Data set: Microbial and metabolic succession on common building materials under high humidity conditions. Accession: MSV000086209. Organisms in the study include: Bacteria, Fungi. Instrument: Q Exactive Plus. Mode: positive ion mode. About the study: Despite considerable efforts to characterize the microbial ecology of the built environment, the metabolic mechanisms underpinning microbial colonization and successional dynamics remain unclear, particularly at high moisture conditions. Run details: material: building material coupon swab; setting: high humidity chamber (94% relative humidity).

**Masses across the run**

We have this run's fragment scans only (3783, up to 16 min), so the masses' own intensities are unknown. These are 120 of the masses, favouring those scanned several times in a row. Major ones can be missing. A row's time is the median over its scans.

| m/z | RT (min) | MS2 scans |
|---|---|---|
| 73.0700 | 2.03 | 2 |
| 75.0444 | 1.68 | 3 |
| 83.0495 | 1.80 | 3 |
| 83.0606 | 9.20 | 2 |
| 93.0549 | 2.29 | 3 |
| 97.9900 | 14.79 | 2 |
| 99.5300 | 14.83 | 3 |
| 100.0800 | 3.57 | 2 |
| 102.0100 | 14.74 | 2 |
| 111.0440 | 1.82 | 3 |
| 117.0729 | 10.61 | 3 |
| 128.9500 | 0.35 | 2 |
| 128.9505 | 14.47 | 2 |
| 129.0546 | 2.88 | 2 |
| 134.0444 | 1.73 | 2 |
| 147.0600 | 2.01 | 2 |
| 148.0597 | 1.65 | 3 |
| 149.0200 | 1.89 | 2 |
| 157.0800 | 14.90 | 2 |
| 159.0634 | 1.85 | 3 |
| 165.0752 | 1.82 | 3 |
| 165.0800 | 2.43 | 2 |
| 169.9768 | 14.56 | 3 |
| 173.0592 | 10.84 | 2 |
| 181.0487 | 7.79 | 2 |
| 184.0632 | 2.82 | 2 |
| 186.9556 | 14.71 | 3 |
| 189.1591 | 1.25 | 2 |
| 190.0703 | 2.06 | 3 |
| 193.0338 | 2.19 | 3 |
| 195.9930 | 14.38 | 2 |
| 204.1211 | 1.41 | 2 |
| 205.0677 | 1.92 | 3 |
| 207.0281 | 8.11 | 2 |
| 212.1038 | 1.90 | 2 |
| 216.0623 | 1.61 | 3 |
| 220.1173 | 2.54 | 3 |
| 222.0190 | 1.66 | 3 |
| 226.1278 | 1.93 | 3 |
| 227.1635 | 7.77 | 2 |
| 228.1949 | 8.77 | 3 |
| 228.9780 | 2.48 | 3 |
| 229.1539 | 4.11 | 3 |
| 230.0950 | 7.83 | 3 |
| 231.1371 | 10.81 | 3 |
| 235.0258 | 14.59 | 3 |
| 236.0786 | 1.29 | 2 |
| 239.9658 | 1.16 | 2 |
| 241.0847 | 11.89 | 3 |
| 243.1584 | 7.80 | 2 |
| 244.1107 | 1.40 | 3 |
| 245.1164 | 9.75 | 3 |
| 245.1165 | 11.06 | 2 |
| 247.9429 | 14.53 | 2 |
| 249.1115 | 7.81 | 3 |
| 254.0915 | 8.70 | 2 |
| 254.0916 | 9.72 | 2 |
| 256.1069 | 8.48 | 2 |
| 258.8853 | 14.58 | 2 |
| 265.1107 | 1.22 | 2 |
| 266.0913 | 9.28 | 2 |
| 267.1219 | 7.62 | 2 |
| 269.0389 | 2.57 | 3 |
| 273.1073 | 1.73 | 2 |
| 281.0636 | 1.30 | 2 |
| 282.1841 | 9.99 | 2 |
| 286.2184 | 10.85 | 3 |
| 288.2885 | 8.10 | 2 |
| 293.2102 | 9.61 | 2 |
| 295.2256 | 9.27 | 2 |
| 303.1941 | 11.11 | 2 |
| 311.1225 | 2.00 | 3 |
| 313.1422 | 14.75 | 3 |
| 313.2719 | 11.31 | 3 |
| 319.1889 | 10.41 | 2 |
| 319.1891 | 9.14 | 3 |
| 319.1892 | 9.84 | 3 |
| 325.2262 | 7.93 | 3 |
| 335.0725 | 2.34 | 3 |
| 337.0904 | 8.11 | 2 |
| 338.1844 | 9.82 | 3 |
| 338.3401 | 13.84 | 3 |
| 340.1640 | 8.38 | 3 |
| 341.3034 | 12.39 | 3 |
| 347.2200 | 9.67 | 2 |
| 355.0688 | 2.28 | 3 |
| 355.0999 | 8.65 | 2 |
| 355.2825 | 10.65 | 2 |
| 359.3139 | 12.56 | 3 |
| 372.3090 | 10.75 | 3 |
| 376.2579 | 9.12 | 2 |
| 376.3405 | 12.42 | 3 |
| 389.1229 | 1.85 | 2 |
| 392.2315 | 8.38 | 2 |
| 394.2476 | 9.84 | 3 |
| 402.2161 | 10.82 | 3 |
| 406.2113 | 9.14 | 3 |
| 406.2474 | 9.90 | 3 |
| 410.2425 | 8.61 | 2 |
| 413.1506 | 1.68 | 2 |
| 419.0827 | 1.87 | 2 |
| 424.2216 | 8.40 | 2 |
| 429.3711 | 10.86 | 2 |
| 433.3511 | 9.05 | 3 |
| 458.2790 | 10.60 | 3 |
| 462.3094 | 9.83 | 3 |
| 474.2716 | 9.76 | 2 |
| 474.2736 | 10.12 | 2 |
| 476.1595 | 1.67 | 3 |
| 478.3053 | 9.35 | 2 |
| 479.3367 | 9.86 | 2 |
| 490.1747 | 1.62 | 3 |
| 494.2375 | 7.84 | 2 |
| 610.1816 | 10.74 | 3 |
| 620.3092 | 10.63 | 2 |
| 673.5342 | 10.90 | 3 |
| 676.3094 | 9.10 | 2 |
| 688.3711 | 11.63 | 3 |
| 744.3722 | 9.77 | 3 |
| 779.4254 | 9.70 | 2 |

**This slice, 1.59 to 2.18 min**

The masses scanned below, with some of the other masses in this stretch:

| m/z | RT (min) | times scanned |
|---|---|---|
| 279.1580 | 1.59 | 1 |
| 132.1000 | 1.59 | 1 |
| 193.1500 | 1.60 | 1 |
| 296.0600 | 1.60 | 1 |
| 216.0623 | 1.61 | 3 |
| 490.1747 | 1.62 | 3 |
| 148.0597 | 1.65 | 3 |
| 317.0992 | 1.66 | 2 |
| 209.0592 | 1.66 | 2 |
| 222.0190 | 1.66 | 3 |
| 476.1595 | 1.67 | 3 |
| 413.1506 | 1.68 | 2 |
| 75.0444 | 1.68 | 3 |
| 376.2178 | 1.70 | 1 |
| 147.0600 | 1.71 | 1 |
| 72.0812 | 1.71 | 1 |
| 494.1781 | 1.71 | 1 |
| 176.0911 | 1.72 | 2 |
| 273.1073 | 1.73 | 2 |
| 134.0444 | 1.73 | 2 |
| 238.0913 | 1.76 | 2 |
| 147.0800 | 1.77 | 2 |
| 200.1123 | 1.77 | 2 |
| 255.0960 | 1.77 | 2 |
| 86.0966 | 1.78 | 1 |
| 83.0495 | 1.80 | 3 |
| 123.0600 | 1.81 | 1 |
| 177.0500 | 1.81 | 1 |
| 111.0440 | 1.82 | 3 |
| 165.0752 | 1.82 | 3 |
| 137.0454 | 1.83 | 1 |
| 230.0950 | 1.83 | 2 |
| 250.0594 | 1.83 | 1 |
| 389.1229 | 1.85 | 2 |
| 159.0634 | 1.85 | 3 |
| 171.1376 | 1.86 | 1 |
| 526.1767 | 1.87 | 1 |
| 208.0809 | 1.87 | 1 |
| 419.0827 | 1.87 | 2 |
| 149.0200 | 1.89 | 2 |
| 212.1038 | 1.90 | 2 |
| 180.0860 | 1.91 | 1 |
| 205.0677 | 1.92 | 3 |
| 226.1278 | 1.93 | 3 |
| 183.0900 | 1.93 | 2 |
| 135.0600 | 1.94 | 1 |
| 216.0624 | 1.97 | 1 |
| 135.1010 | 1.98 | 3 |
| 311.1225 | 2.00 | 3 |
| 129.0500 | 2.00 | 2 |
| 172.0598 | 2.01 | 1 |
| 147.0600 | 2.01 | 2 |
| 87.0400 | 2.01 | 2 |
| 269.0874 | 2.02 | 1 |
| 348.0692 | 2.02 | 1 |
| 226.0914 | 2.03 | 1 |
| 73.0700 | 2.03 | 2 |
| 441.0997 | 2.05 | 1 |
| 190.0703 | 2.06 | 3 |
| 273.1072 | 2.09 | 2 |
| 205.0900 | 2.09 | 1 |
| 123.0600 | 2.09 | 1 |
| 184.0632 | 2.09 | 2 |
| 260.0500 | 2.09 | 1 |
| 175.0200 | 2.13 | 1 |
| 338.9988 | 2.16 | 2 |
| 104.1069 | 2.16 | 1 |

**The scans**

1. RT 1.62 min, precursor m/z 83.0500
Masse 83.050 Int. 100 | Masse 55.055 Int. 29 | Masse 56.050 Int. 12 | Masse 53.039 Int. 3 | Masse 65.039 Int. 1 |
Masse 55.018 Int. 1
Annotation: Neutral losses: CO to 55.055, CH2O to 53.039. Fragments with one fitting formula: 55.055 C4H7+, 53.039 C4H5+.

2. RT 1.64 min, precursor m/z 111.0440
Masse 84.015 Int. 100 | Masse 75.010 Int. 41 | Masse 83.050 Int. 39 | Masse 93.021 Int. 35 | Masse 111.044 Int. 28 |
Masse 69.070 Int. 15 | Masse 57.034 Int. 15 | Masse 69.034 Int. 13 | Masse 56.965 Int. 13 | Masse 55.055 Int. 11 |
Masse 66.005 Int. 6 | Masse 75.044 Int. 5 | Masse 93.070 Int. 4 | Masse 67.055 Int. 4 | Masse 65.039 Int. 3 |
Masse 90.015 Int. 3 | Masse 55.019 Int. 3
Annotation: The ion is C6H7O2+. May be an in-source fragment. Some main peaks are unassigned, so the spectrum may be mixed.

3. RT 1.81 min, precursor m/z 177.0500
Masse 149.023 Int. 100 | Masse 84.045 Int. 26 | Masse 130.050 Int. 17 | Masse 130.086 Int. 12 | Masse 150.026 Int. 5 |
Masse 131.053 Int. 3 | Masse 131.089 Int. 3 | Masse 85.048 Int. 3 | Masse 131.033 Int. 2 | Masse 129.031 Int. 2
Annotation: Best ion formula, uncertain: C5H9N2O5+. Some main peaks are unassigned, so the spectrum may be mixed.

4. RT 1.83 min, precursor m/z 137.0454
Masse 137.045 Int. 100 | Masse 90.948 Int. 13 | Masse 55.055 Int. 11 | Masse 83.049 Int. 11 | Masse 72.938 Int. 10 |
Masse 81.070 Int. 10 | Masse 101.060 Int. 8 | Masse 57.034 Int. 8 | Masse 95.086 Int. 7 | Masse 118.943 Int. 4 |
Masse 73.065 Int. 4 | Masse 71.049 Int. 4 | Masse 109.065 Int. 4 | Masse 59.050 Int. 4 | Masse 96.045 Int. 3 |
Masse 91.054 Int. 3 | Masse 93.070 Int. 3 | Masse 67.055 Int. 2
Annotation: Best ion formula, uncertain: C5H5N4O+. This scan alone may not settle the call.

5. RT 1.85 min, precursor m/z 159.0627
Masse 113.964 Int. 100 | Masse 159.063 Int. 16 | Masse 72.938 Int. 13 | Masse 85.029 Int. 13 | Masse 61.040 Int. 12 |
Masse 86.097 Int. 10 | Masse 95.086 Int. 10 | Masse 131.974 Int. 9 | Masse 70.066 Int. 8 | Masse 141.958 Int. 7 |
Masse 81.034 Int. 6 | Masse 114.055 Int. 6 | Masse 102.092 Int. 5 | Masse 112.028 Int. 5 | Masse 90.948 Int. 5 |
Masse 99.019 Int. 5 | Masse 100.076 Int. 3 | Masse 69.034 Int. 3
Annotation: Likely inorganic or metal-containing ion.

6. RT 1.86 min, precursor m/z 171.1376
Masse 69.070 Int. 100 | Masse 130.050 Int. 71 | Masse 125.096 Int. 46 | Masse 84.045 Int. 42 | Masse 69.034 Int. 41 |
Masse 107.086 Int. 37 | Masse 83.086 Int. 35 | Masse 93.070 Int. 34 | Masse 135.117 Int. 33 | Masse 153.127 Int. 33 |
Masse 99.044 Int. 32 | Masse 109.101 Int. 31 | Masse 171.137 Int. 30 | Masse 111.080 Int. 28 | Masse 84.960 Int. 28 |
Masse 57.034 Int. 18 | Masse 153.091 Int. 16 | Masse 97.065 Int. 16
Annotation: Ion C10H19O2+, likely [M+H]+ of C10H18O2; structure open.
Annotated peaks: 171.137 C10H19O2+ (precursor); 153.127 C10H17O+ (H2O lost); 135.117 C10H15+ (2 H2O lost); 125.096 C8H13O+ (C2H6O lost); 111.080 C7H11O+ (C3H8O lost); 109.101 C8H13+ (C2H6O2 lost); 107.086 C8H11+; 99.044 C5H7O2+ (C5H12 lost); 97.065 C6H9O+ (C4H10O lost); 93.070 C7H9+; 83.086 C6H11+ (C4H8O2 lost); 69.070 C5H9+; 69.034 C4H5O+; 57.034 C3H5O+

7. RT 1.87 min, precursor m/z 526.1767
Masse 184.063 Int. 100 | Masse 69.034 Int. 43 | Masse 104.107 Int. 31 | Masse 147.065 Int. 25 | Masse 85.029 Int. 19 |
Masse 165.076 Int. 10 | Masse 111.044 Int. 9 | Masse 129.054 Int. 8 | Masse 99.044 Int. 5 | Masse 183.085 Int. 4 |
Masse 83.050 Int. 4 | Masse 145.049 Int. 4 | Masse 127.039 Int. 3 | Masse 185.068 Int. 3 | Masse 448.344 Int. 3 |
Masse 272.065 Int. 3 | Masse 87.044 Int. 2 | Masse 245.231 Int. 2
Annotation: Fragments with one fitting formula: 111.044 C6H7O2+, 104.107 C5H14NO+, 99.044 C5H7O2+, 85.029 C4H5O2+, 69.034 C4H5O+. Possible markers: 104.107 (choline).

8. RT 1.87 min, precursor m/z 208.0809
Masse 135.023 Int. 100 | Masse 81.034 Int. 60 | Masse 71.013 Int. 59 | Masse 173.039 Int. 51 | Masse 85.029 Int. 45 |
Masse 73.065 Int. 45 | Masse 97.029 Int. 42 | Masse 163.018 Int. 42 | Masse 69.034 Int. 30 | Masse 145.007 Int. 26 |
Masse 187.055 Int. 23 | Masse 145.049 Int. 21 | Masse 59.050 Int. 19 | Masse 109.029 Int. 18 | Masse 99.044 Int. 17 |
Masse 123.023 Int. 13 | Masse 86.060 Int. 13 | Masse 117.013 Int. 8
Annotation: Best ion formula, uncertain: C7H14NO6+.
Annotated peaks: 145.049 C6H9O4+ (CH5NO2 lost); 109.029 C6H5O2+; 99.044 C5H7O2+; 97.029 C5H5O2+; 85.029 C4H5O2+; 81.034 C5H5O+; 73.065 C4H9O+; 71.013 C3H3O2+; 69.034 C4H5O+; 59.050 C3H7O+

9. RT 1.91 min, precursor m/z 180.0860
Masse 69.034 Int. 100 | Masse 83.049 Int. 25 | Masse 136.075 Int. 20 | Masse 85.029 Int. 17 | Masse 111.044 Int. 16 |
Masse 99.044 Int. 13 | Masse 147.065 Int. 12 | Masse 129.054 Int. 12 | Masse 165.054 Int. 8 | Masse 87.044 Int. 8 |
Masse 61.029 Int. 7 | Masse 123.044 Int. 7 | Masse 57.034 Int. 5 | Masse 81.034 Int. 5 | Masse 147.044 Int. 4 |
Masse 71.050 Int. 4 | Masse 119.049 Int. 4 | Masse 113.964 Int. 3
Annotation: The ion is C6H14NO5+.
Annotated peaks: 99.044 C5H7O2+; 87.044 C4H7O2+ (C2H7NO3 lost); 85.029 C4H5O2+; 83.049 C5H7O+; 81.034 C5H5O+; 71.050 C4H7O+; 69.034 C4H5O+; 61.029 C2H5O2+; 57.034 C3H5O+

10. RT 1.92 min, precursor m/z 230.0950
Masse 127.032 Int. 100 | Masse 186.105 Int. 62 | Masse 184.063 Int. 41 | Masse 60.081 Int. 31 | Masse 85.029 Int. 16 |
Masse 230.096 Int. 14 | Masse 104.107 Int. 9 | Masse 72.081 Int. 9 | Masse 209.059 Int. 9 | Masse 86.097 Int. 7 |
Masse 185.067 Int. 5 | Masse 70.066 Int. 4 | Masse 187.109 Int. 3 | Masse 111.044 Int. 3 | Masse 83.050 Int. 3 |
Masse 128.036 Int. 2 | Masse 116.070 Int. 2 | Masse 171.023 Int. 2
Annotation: The ion is C9H16N3O2S+.
Annotated peaks: 230.096 C9H16N3O2S+ (precursor); 186.105 C8H16N3S+ (CO2 lost); 127.032 C5H7N2S+; 104.107 C5H14NO+; 86.097 C5H12N+; 85.029 C4H5O2+; 72.081 C4H10N+; 70.066 C4H8N+; 60.081 C3H10N+

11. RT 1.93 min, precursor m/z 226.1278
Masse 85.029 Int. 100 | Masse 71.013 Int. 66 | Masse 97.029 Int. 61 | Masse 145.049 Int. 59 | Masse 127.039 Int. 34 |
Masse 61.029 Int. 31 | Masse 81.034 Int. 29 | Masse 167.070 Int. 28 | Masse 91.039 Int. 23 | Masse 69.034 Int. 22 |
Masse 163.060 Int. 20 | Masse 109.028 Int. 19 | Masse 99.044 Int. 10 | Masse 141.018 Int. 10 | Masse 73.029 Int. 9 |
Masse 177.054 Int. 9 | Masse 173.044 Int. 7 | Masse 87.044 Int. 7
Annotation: The ion is C8H20NO6+.
Annotated peaks: 163.060 C6H11O5+; 145.049 C6H9O4+; 127.039 C6H7O3+; 109.028 C6H5O2+; 99.044 C5H7O2+; 97.029 C5H5O2+; 91.039 C3H7O3+; 87.044 C4H7O2+; 85.029 C4H5O2+; 81.034 C5H5O+; 73.029 C3H5O2+; 71.013 C3H3O2+; 69.034 C4H5O+; 61.029 C2H5O2+

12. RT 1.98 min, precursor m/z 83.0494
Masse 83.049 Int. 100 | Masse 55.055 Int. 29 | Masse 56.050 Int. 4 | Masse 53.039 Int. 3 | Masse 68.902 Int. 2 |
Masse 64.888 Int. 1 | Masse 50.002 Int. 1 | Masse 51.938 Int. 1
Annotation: The ion is C5H7O+.
Annotated peaks: 83.049 C5H7O+ (precursor); 55.055 C4H7+ (CO lost); 53.039 C4H5+ (CH2O lost)

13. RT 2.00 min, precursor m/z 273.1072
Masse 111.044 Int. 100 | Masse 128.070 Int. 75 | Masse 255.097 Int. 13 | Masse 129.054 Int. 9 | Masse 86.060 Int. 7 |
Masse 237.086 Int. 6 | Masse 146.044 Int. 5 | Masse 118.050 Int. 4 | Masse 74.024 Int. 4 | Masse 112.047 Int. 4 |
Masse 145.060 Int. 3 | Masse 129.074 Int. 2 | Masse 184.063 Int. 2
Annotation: Ion C11H17N2O6+, likely [M+H]+ of C11H16N2O6; structure open.
Annotated peaks: 255.097 C11H15N2O5+ (H2O lost); 237.086 C11H13N2O4+ (2 H2O lost); 146.044 C5H8NO4+; 129.054 C6H9O3+; 128.070 C6H10NO2+; 118.050 C4H8NO3+; 111.044 C6H7O2+; 86.060 C4H8NO+; 74.024 C2H4NO2+

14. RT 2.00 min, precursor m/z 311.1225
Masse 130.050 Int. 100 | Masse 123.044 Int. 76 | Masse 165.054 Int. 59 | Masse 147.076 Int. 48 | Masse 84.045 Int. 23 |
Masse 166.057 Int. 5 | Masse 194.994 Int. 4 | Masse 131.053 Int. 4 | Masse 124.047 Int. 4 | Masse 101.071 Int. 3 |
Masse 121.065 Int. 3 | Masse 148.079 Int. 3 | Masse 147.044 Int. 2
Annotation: Ion C14H19N2O6+, likely [M+H]+ of C14H18N2O6; structure open.
Annotated peaks: 165.054 C9H9O3+; 147.076 C5H11N2O3+; 130.050 C5H8NO3+; 123.044 C7H7O2+; 84.045 C4H6NO+
Candidates for C14H18N2O6 [M+H]+, with the chance of each: NC(CCC(=O)NC(CC(=O)O)c1ccc(O)cc1)C(=O)O (in silico): 0.14; something else: 0.86

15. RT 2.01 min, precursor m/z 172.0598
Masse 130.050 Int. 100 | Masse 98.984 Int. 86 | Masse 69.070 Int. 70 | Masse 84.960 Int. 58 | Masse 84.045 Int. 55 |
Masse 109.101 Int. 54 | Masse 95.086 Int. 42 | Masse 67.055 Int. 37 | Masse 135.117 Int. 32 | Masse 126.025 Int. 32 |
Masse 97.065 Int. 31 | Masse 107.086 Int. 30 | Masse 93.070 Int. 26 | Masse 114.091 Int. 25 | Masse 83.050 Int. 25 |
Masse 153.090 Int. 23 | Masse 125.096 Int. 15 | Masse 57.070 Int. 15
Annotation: The ion is C7H10NO4+.

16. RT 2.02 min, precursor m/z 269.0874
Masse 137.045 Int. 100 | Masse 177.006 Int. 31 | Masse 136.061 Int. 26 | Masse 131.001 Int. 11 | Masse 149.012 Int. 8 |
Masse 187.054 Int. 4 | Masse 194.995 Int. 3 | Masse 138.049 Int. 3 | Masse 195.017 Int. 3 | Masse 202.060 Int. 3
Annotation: Tentatively Inosine, O=c1nc[nH]c2c1ncn2C1OC(CO)C(O)C1O (C10H12N4O5, [M+H]+).
Annotated peaks: 137.045 C5H5N4O+
Candidates for C10H12N4O5 [M+H]+, with the chance of each: Inosine, O=c1nc[nH]c2c1ncn2C1OC(CO)C(O)C1O: 0.61; Allopurinol riboside, OCC1OC(n2ncc3c(O)ncnc32)C(O)C1O: 0.21; something else: 0.18

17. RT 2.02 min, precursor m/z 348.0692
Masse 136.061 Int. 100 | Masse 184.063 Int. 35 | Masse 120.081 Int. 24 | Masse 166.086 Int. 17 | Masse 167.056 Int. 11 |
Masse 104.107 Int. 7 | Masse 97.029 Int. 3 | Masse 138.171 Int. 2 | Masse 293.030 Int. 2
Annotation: Likely 3'-AMP, Nc1ncnc2c1ncn2C1OC(CO)C(OP(=O)(O)O)C1O or a close isomer (C10H14N5O7P, [M+H]+).
Annotated peaks: 167.056 C6H7N4O2+; 120.081 C8H10N+

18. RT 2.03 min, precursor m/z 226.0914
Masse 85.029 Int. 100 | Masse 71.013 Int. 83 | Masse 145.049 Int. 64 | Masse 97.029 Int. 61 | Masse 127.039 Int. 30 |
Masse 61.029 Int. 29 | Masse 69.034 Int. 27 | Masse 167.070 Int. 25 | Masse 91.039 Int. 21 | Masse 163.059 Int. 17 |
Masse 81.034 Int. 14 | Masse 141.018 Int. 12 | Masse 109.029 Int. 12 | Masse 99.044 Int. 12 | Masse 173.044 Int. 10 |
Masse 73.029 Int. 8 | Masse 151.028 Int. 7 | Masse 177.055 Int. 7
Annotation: Ion C7H16NO7+, likely [M+NH4]+ of C7H12O7; structure open.
Annotated peaks: 173.044 C7H9O5+ (2 H2O + NH3 lost); 163.059 C6H11O5+ (CH5NO2 lost); 145.049 C6H9O4+; 141.018 C6H5O4+; 127.039 C6H7O3+; 109.029 C6H5O2+; 99.044 C5H7O2+; 97.029 C5H5O2+; 91.039 C3H7O3+; 85.029 C4H5O2+; 81.034 C5H5O+; 73.029 C3H5O2+; 71.013 C3H3O2+; 69.034 C4H5O+; 61.029 C2H5O2+
Candidates for C7H12O7 [M+NH4]+, with the chance of each: O=COC1OC(C(O)CO)C(O)C1O: 0.07; [3,4,5-trihydroxy-6-(hydroxymethyl)oxan-2-yl] formate, O=COC1OC(CO)C(O)C(O)C1O (in silico): 0.05; (3,4,5-trihydroxy-6-methoxyoxan-2-yl) formate, COC1OC(OC=O)C(O)C(O)C1O: 0.04; something else: 0.84

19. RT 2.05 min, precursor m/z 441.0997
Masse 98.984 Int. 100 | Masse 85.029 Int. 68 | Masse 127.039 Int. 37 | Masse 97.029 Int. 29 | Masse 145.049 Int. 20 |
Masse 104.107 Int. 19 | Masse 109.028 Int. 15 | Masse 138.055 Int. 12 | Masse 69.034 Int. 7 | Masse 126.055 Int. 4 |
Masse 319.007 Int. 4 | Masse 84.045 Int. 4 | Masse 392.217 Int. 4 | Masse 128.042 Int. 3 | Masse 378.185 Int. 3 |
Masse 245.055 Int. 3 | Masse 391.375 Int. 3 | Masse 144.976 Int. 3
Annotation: Ion C12H26O15P+, likely [M+H]+ of C12H25O15P; structure open.
Annotated peaks: 145.049 C6H9O4+; 127.039 C6H7O3+; 109.028 C6H5O2+; 98.984 H4O4P+; 97.029 C5H5O2+; 85.029 C4H5O2+; 69.034 C4H5O+

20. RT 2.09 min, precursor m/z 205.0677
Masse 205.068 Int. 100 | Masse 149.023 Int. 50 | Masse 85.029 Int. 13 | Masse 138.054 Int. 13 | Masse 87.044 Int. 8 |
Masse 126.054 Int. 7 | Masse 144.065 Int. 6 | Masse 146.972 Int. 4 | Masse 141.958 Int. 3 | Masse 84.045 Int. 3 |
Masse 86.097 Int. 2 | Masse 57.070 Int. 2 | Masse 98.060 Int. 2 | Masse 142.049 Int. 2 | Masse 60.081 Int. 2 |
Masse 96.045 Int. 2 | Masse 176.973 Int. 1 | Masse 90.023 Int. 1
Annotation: Best ion formula, uncertain: C6H14NaO6+. This scan alone may not settle the call.

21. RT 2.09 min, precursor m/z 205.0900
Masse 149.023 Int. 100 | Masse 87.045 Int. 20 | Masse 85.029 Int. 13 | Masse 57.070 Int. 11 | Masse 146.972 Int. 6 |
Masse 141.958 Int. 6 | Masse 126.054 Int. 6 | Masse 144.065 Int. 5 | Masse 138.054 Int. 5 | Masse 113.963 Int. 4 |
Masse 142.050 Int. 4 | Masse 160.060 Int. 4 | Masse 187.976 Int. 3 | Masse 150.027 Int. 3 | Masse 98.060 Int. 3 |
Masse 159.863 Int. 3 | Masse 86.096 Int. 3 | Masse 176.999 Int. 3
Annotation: Fragments with one fitting formula: 87.045 C4H7O2+, 85.029 C4H5O2+, 57.070 C4H9+.

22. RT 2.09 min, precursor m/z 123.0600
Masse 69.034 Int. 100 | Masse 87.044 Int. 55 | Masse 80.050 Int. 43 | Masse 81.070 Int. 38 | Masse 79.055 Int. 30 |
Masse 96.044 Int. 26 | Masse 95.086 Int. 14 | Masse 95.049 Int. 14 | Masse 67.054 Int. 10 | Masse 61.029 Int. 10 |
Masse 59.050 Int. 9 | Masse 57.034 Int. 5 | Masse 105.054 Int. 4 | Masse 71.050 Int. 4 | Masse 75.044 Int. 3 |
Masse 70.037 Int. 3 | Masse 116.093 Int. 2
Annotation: Fragments with one fitting formula: 59.050 C3H7O+.

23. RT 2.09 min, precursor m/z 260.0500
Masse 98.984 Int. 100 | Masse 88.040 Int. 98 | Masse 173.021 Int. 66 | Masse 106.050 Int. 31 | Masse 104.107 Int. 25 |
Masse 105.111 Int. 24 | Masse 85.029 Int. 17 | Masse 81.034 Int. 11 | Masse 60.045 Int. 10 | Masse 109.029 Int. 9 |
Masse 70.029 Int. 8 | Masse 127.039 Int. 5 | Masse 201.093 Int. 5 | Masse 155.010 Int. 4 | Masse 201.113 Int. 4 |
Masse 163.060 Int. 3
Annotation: Fragments with one fitting formula: 106.050 C3H8NO3+, 88.040 C3H6NO2+, 81.034 C5H5O+, 70.029 C3H4NO+, 60.045 C2H6NO+.

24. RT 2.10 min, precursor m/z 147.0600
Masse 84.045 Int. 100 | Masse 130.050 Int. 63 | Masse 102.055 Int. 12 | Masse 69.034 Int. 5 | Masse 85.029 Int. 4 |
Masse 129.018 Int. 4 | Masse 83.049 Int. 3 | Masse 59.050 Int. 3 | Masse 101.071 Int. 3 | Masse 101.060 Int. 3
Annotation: Fragments with one fitting formula: 84.045 C4H6NO+, 69.034 C4H5O+. Possible markers: 84.045 (glutamate or glutamine fragment).

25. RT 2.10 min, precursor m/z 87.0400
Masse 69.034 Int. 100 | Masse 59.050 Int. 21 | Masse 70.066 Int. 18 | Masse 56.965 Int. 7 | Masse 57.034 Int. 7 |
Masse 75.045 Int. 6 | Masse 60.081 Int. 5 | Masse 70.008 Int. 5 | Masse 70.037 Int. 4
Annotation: Unknown.

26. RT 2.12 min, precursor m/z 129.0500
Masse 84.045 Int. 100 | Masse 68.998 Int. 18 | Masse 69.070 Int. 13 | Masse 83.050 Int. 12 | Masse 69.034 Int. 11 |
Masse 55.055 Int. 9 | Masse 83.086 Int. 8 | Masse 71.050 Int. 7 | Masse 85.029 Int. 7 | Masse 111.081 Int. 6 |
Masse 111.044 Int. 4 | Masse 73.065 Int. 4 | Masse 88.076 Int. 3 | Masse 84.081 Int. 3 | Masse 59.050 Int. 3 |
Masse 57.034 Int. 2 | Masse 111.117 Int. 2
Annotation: Fragments with one fitting formula: 69.070 C5H9+, 55.055 C4H7+.

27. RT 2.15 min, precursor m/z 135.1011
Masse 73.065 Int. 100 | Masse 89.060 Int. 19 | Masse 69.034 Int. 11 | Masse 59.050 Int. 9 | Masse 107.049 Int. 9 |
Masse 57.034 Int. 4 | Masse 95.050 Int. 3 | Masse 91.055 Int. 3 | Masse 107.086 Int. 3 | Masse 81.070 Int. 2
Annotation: [M+H]+ of C6H14O3, probably 2-(2-Ethoxyethoxy)ethanol, CCOCCOCCO. Class: Organooxygen compounds.
Annotated peaks: 89.060 C4H9O2+ (C2H6O lost); 73.065 C4H9O+ from *CCOCC; 69.034 C4H5O+; 59.050 C3H7O+ (C3H8O2 lost)
Candidates for C6H14O3 [M+H]+, with the chance of each: 2-(2-Ethoxyethoxy)ethanol, CCOCCOCCO: 0.77; something else: 0.23

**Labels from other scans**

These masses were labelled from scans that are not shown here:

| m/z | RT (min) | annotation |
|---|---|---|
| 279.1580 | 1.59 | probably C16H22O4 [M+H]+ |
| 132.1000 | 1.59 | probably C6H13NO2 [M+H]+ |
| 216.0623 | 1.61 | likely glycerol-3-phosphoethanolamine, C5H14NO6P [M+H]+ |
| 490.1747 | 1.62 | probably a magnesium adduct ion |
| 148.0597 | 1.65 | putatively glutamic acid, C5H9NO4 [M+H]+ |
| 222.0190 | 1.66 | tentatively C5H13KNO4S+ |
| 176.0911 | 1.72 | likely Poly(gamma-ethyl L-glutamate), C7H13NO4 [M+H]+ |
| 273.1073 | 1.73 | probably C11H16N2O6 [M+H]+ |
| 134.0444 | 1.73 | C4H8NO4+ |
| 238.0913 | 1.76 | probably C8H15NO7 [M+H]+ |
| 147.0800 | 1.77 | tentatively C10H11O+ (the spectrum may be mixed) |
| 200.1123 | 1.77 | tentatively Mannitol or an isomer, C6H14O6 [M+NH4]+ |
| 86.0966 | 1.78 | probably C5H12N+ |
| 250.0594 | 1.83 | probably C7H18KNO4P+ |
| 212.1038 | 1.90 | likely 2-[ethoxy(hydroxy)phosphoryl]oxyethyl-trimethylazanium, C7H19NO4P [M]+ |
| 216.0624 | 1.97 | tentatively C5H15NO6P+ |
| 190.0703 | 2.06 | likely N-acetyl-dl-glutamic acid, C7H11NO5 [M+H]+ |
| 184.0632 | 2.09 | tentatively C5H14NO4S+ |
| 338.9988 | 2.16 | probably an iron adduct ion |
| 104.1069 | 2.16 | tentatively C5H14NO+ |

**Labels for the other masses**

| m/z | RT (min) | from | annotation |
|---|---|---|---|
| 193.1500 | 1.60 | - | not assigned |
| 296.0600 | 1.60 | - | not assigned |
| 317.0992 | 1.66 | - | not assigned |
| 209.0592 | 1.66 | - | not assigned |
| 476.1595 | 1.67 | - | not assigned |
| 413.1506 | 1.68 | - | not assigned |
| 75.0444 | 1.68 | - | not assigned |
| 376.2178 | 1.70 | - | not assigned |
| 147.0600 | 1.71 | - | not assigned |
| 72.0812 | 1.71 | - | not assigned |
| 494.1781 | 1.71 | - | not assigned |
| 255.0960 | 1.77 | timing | probably [M+H-H2O]+ of the molecule that gives 273.1073 (C11H16N2O6) |
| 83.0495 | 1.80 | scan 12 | C5H7O+ |
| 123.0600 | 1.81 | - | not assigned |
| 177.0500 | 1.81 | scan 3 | tentatively C5H9N2O5+ (the spectrum may be mixed) |
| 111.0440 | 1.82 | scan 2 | probably C6H7O2+ (the spectrum may be mixed) |
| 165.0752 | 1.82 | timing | probably [M+H-H2O]+ of the molecule that gives 200.1123 (tentatively Mannitol or an isomer) |
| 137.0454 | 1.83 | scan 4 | tentatively C5H5N4O+ |
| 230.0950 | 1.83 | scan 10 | C9H16N3O2S+ |
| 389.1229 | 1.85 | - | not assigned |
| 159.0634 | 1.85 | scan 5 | probably an inorganic or metal-containing ion |
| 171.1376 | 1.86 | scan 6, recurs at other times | probably C10H18O2 [M+H]+ (perhaps background, or a peak's tail) |
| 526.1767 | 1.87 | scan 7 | not assigned |
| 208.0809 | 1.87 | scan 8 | tentatively C7H14NO6+ |
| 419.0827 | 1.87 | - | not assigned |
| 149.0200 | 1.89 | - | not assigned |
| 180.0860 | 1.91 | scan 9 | C6H14NO5+ |
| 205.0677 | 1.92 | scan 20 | tentatively C6H14NaO6+ |
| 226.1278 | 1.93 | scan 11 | C8H20NO6+ |
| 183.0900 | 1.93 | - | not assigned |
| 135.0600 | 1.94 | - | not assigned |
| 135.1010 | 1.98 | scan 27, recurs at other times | likely 2-(2-Ethoxyethoxy)ethanol, C6H14O3 [M+H]+, usually a lab contaminant (perhaps background, or a peak's tail) |
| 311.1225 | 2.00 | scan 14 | probably C14H18N2O6 [M+H]+ |
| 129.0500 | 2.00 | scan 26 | not assigned |
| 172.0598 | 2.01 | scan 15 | probably C7H10NO4+ |
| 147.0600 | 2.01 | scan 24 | not assigned |
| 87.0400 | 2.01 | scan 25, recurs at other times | not assigned (perhaps background, or a peak's tail) |
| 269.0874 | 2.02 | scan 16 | tentatively Inosine, C10H12N4O5 [M+H]+ |
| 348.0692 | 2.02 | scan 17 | likely 3'-AMP or an isomer, C10H14N5O7P [M+H]+ |
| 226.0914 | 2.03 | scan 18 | probably C7H12O7 [M+NH4]+ |
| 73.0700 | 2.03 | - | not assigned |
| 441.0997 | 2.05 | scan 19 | probably C12H25O15P [M+H]+ |
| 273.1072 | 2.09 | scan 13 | probably C11H16N2O6 [M+H]+ |
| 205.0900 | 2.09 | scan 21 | not assigned |
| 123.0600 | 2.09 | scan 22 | not assigned |
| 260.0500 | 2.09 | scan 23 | not assigned |
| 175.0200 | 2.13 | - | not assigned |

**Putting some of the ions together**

- At 1.73 min, 2 masses probably come from one molecule, C11H16N2O6: 273.1073 [M+H]+ and 255.0960 [M+H-H2O]+.
- At 1.77 min, 2 masses probably come from one molecule, tentatively Mannitol or an isomer (C6H14O6): 200.1123 [M+NH4]+ and 165.0752 [M+H-H2O]+.